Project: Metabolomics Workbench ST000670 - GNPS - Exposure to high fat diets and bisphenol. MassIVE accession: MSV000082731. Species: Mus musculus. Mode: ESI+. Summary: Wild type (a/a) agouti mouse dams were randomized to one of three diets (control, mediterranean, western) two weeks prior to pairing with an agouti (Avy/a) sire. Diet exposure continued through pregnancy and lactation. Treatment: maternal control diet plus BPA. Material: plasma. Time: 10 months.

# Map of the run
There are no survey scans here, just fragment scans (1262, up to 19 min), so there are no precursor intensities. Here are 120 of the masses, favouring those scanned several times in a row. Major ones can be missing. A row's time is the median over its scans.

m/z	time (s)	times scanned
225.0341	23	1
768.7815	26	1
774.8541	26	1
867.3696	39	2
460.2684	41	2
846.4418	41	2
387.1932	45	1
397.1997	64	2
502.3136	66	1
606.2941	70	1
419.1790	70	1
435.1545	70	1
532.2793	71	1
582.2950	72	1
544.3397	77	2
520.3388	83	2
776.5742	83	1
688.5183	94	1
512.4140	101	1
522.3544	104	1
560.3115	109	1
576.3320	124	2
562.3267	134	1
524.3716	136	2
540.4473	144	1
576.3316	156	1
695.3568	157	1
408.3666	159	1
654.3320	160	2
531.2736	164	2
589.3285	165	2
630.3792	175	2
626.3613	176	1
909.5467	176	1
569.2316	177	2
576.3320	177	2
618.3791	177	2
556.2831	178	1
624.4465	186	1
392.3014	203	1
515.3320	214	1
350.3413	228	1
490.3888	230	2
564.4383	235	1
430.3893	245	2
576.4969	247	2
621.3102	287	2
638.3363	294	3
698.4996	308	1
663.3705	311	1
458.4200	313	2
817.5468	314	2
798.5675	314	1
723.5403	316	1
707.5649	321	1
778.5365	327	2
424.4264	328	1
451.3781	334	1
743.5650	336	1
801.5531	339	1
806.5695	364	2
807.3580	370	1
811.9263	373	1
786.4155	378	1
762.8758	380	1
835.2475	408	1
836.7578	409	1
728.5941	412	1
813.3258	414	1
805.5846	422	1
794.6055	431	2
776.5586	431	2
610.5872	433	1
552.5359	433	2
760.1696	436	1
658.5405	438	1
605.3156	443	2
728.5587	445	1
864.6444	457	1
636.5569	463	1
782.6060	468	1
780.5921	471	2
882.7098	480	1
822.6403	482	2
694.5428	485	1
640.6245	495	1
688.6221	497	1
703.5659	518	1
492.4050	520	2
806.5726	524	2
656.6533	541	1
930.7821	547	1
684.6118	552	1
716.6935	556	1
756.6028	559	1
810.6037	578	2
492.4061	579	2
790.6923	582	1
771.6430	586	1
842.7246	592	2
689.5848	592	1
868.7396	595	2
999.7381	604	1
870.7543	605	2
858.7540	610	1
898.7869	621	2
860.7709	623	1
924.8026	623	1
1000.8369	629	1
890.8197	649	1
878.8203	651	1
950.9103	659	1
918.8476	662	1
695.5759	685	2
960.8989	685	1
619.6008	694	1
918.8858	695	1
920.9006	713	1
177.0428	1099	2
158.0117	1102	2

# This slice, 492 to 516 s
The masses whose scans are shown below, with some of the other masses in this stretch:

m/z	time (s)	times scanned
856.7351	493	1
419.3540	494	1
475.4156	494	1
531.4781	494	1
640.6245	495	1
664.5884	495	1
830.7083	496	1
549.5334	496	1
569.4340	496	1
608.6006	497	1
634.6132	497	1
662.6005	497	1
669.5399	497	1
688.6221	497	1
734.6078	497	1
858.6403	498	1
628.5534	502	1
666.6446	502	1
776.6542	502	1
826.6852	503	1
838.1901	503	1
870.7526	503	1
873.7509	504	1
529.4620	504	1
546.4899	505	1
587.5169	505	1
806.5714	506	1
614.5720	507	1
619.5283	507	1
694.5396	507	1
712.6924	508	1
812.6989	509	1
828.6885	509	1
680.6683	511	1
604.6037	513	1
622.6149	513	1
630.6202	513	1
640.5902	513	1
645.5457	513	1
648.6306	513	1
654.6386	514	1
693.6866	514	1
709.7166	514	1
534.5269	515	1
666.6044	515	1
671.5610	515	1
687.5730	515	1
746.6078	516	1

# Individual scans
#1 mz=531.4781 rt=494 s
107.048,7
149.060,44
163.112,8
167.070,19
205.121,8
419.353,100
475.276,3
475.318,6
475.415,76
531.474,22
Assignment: Likely Irganox 1076, CCCCCCCCCCCCCCCCCCOC(=O)CCc1cc(C(C)(C)C)c(O)c(C(C)(C)C)c1 or a close isomer (C35H62O3, [M+H]+). Likely class: Fatty Acyls.
Peak formulas, by exact mass: 107.048 = C7H7O+; 149.060 = C9H9O2+; 163.112 = C11H15O+; 167.070 = C9H11O3+; 205.121 = C13H17O2+; 419.353 = C27H47O3+; 475.415 = C31H55O3+; 531.474 = precursor

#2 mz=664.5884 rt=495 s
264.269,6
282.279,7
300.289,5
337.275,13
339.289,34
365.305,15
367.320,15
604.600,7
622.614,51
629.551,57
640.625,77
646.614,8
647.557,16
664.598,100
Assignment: Lipid: DG 38:3 (C41H74O5, [M+NH4]+).
Peak formulas, by exact mass: 264.269 = C18H34N+; 282.279 = C18H36NO+; 300.289 = C18H38NO2+; 337.275 = C21H37O3+; 339.289 = C21H39O3+; 365.305 = C23H41O3+; 367.320 = C23H43O3+; 629.551 = C41H73O4+; 647.557 = C41H75O5+

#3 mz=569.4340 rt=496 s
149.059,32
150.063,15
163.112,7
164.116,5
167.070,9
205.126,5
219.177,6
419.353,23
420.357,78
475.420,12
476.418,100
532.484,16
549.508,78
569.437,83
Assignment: Appears at about the same time as scan 1, and together they fit one molecule, C35H62O3, as [M+H]+ there and [M+K]+ here. That would make the ion C35H62KO3+.

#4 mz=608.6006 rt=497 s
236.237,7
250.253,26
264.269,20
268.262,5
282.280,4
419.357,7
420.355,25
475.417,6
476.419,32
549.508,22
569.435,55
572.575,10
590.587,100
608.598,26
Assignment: Ion C39H78NO3+, likely [M+H]+ of C39H77NO3; structure open. Likely class: Sphingolipids.
Peak formulas, by exact mass: 236.237 = C16H30N+; 250.253 = C17H32N+; 264.269 = C18H34N+; 268.262 = C17H34NO+; 282.280 = C18H36NO+; 572.575 = C39H74NO+; 590.587 = C39H76NO2+; 608.598 = precursor

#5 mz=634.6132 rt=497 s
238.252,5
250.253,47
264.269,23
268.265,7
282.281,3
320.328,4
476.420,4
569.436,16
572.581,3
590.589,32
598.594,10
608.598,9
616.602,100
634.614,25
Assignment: The ion is C41H80NO3+. Likely class: Sphingolipids.
Peak formulas, by exact mass: 238.252 = C16H32N+; 250.253 = C17H32N+; 264.269 = C18H34N+; 268.265 = C17H34NO+; 590.589 = C39H76NO2+; 598.594 = C41H76NO+; 608.598 = C39H78NO3+; 616.602 = C41H78NO2+; 634.614 = precursor

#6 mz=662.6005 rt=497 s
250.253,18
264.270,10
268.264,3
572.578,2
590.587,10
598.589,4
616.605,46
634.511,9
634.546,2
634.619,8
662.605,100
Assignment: Tentatively the lipid Cer 40:0;O3 (C40H81NO4, [M+Na]+). Another ion of the same compound would help confirm this.
Peak formulas, by exact mass: 250.253 = C17H32N+; 264.270 = C18H34N+; 268.264 = C17H34NO+; 598.589 = C39H77NNaO+; 616.605 = C39H79NNaO2+; 662.605 = precursor

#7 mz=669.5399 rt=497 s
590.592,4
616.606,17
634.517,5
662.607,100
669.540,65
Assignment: Comes out with scan 2, and together they fit one molecule, C41H74O5, as [M+NH4]+ there and [M+Na]+ here. Without that clue: Reads as inorganic or metal-containing ion. A better scan would help confirm this.

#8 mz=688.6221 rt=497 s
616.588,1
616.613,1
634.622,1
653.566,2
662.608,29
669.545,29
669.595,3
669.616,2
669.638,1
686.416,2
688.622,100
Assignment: Reads as inorganic or metal-containing ion.

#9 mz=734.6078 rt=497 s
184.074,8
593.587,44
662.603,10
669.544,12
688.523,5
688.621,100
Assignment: Best ion formula, uncertain: C41H85NO7P+.

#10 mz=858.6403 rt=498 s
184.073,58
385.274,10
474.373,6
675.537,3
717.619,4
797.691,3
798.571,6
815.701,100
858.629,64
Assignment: Precursor ion composition C51H89NO7P+; no structure assigned.
Peak formulas, by exact mass: 184.073 = C5H15NO4P+; 858.629 = precursor

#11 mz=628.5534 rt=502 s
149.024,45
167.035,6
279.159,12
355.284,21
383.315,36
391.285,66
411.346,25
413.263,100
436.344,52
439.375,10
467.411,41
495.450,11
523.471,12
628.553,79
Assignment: [M+NH4]+ of TG 34:0, C37H70O6 (rule-based lipid annotation). Only the total of carbons and double bonds is known.
Peak formulas, by exact mass: 149.024 = C8H5O3+; 167.035 = C8H7O4+; 279.159 = C16H23O4+; 355.284 = C21H39O4+; 383.315 = C23H43O4+; 411.346 = C25H47O4+; 439.375 = C27H51O4+; 467.411 = C29H55O4+; 523.471 = C33H63O4+; 628.553 = precursor

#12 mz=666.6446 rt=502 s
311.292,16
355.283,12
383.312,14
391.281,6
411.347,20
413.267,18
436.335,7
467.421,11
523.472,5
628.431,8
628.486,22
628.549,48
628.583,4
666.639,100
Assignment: The ion is C42H84NO4+. A better scan would help confirm this.

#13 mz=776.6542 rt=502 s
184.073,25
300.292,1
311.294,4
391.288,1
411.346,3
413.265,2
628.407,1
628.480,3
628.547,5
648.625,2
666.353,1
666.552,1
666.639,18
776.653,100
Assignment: Lipid: PC O-36:0 (C44H90NO7P, [M+H]+).
Peak formulas, by exact mass: 184.073 = C5H15NO4P+; 300.292 = C18H38NO2+; 311.294 = C20H39O2+; 411.346 = C25H47O4+; 413.265 = C19H42O7P+; 666.639 = C42H84NO4+; 776.653 = precursor

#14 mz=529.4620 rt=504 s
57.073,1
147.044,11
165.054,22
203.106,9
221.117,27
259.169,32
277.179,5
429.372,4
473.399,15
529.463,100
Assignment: Tentatively CCCCCCCCCCCCCCCCCCOC(=O)C=Cc1cc(C(C)(C)C)c(O)c(C(C)(C)C)c1 or a related isomer (C35H60O3, [M+H]+).
Peak formulas, by exact mass: 147.044 = C9H7O2+; 165.054 = C9H9O3+; 203.106 = C13H15O2+; 221.117 = C13H17O3+; 259.169 = C17H23O2+; 277.179 = C17H25O3+; 429.372 = C29H49O2+; 473.399 = C31H53O3+; 529.463 = precursor

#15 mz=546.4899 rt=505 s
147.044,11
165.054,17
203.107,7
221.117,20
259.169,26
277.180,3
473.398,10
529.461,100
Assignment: Elutes with scan 14, and the two masses fit one molecule, C35H60O3, as [M+H]+ there and [M+NH4]+ here. So this ion is probably C35H64NO3+.
Peak formulas, by exact mass: 147.044 = C9H7O2+; 165.054 = C9H9O3+; 203.107 = C13H15O2+; 221.117 = C13H17O3+; 259.169 = C17H23O2+; 473.398 = C31H53O3+; 529.461 = C35H61O3+

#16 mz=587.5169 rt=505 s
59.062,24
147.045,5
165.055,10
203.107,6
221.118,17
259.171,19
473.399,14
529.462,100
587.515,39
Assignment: The ion is C37H67N2O3+. Another ion of the same compound would help confirm this.
Peak formulas, by exact mass: 147.045 = C9H7O2+; 165.055 = C9H9O3+; 203.107 = C13H15O2+; 221.118 = C13H17O3+; 259.171 = C17H23O2+; 473.399 = C31H53O3+; 529.462 = C35H61O3+; 587.515 = precursor

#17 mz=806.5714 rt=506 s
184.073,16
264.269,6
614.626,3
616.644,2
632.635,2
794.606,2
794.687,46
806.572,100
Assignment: The ion is C46H81NO8P+.

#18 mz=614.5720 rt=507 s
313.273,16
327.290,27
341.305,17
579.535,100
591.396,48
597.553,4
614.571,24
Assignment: Lipid: DG 34:0 (C37H72O5, [M+NH4]+).
Peak formulas, by exact mass: 313.273 = C19H37O3+; 327.290 = C20H39O3+; 341.305 = C21H41O3+; 579.535 = C37H71O4+; 614.571 = precursor

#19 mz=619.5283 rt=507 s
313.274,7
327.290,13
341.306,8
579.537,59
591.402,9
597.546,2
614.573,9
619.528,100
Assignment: Appears at about the same time as scan 18, and the two masses fit one molecule, C37H72O5, as [M+NH4]+ there and [M+Na]+ here. That would make the ion C37H72NaO5+.
Peak formulas, by exact mass: 313.274 = C19H37O3+; 327.290 = C20H39O3+; 341.306 = C21H41O3+; 619.528 = precursor

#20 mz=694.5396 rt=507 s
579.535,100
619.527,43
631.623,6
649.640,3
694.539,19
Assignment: The ion is C37H77NO8P+.

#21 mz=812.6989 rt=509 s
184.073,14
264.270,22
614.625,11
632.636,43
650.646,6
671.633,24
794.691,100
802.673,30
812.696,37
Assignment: Ion C48H94NO8+, likely [M+H]+ of C48H93NO8; structure open. Likely class: Sphingolipids.
Peak formulas, by exact mass: 264.270 = C18H34N+; 614.625 = C42H80NO+; 632.636 = C42H82NO2+; 650.646 = C42H84NO3+; 671.633 = C45H83O3+; 794.691 = C48H92NO7+; 812.696 = precursor

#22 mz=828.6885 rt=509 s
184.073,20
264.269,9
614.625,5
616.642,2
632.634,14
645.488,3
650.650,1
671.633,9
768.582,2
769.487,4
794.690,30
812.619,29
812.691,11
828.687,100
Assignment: [M+H]+ of PC O-40:2, C48H94NO7P (rule-based lipid annotation).
Peak formulas, by exact mass: 184.073 = C5H15NO4P+; 264.269 = C18H34N+; 614.625 = C42H80NO+; 616.642 = C42H82NO+; 632.634 = C42H82NO2+; 645.488 = C36H70O7P+; 671.633 = C45H83O3+; 828.687 = precursor

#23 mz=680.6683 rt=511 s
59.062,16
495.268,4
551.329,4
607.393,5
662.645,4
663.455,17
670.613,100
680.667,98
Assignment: Reads as inorganic or metal-containing ion. A better scan would help confirm this.

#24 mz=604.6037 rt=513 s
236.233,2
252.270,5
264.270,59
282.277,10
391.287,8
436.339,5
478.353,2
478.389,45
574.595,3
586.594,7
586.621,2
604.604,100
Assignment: Best ion formula, uncertain: C40H78NO2+.
Peak formulas, by exact mass: 252.270 = C17H34N+; 264.270 = C18H34N+; 282.277 = C18H36NO+; 574.595 = C39H76NO+; 586.594 = C40H76NO+; 604.604 = precursor

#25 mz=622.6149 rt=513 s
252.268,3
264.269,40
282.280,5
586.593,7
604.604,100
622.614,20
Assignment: Fragments are those of a ceramide. Mass fits Cer 18:1;O2/22:0, C40H79NO3, as [M+H]+.
Peak formulas, by exact mass: 264.269 = C18H34N+; 282.280 = C18H36NO+; 586.593 = C40H76NO+; 604.604 = C40H78NO2+; 622.614 = precursor

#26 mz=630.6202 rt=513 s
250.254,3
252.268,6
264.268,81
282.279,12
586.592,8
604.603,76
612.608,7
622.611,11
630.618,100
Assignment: Best ion formula, uncertain: C42H80NO2+. Likely class: Sphingolipids. A better scan would help confirm this.
Peak formulas, by exact mass: 252.268 = C17H34N+; 264.268 = C18H34N+; 282.279 = C18H36NO+; 586.592 = C40H76NO+; 604.603 = C40H78NO2+; 612.608 = C42H78NO+; 630.618 = precursor

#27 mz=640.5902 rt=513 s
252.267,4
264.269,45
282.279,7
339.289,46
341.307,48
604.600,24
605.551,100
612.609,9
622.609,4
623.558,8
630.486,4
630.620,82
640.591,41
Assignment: The ion is C39H78NO5+. Likely class: Glycerolipids.
Peak formulas, by exact mass: 264.269 = C18H34N+; 282.279 = C18H36NO+; 339.289 = C21H39O3+; 341.307 = C21H41O3+; 605.551 = C39H73O4+; 623.558 = C39H75O5+; 640.591 = precursor

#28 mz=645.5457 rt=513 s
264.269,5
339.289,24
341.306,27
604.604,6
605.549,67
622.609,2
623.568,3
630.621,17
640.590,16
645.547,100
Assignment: Ion C39H74NaO5+, likely [M+Na]+ of C39H74O5; structure open. Likely class: Glycerolipids.
Peak formulas, by exact mass: 341.306 = C21H41O3+; 645.547 = precursor

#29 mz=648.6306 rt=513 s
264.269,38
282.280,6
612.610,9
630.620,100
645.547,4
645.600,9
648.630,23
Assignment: Lipid: Cer 18:1;O2/24:1 (C42H81NO3, [M+H]+).
Peak formulas, by exact mass: 264.269 = C18H34N+; 282.280 = C18H36NO+; 612.610 = C42H78NO+; 630.620 = C42H80NO2+; 648.630 = precursor

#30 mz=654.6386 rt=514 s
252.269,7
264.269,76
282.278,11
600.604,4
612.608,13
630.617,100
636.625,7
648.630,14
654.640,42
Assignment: Best ion formula, uncertain: C41H84NO4+.

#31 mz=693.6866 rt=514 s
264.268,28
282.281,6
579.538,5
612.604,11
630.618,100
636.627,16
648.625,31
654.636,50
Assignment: Reads as inorganic or metal-containing ion.

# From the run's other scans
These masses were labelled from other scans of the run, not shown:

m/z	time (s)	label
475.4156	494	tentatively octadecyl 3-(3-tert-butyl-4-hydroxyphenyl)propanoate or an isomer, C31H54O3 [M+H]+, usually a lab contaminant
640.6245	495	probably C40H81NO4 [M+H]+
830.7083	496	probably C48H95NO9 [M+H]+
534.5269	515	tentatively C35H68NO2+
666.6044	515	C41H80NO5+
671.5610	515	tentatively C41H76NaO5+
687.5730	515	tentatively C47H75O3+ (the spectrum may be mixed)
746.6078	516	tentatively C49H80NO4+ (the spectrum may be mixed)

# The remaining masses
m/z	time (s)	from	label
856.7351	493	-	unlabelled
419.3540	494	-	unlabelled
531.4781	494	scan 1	likely Irganox 1076 or an isomer, C35H62O3 [M+H]+, usually a lab contaminant
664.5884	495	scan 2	DG 38:3, C41H74O5 [M+NH4]+
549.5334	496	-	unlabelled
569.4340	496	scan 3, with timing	probably [M+K]+ of the molecule that gives 531.4781 (likely Irganox 1076 or an isomer), usually a lab contaminant
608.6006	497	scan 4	probably C39H77NO3 [M+H]+
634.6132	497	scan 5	C41H80NO3+
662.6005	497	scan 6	tentatively Cer 40:0;O3, C40H81NO4 [M+Na]+
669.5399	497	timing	probably [M+Na]+ of the molecule that gives 664.5884 (DG 38:3)
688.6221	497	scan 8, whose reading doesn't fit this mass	unlabelled
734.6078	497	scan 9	tentatively C41H85NO7P+
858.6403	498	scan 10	C51H89NO7P+
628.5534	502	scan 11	TG 34:0, C37H70O6 [M+NH4]+
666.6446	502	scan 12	probably C42H84NO4+
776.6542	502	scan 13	PC O-36:0, C44H90NO7P [M+H]+
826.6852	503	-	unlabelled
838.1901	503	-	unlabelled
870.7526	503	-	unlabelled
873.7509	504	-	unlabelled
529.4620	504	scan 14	tentatively CCCCCCCCCCCCCCCCCCOC(=O)C=Cc1cc(C(C)(C)C)c(O)c(C(C)(C)C)c1 or an isomer, C35H60O3 [M+H]+, usually a lab contaminant
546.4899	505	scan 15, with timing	probably [M+NH4]+ of the molecule that gives 529.4620 (C35H60O3), usually a lab contaminant
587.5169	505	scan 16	probably C37H67N2O3+
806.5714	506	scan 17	probably C46H81NO8P+
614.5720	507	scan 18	DG 34:0, C37H72O5 [M+NH4]+
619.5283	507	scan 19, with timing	probably [M+Na]+ of the molecule that gives 614.5720 (DG 34:0)
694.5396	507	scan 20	probably C37H77NO8P+
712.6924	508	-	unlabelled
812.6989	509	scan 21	probably C48H93NO8 [M+H]+
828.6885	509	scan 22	PC O-40:2, C48H94NO7P [M+H]+
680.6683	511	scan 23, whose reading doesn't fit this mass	unlabelled
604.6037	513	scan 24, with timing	probably [M+H-H2O]+ of the molecule that gives 622.6149 (Cer 18:1;O2/22:0)
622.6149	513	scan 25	Cer 18:1;O2/22:0, C40H79NO3 [M+H]+
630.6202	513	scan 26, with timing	probably [M+H-H2O]+ of the molecule that gives 648.6306 (Cer 18:1;O2/24:1)
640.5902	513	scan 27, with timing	probably [M+NH4]+ of the molecule that gives 645.5457 (C39H74O5)
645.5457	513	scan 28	probably C39H74O5 [M+Na]+
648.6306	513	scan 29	Cer 18:1;O2/24:1, C42H81NO3 [M+H]+
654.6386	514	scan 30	tentatively C41H84NO4+
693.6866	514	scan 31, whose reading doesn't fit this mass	unlabelled
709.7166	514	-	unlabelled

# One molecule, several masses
- At 494 s, 2 masses probably come from one molecule, likely Irganox 1076 or an isomer (C35H62O3), usually a lab contaminant: 531.4781 [M+H]+ and 569.4340 [M+K]+.
- At 495 s, 2 masses probably come from one molecule, DG 38:3 (C41H74O5): 664.5884 [M+NH4]+ and 669.5399 [M+Na]+.
- At 504 s, 2 masses probably come from one molecule, tentatively CCCCCCCCCCCCCCCCCCOC(=O)C=Cc1cc(C(C)(C)C)c(O)c(C(C)(C)C)c1 or an isomer (C35H60O3), usually a lab contaminant: 529.4620 [M+H]+ and 546.4899 [M+NH4]+.
- At 507 s, 2 masses probably come from one molecule, DG 34:0 (C37H72O5): 614.5720 [M+NH4]+ and 619.5283 [M+Na]+.
- At 513 s, 2 masses probably come from one molecule, Cer 18:1;O2/22:0 (C40H79NO3): 622.6149 [M+H]+ and 604.6037 [M+H-H2O]+.
- At 513 s, 2 masses probably come from one molecule, C39H74O5: 645.5457 [M+Na]+ and 640.5902 [M+NH4]+.
- At 513 s, 2 masses probably come from one molecule, Cer 18:1;O2/24:1 (C42H81NO3): 648.6306 [M+H]+ and 630.6202 [M+H-H2O]+.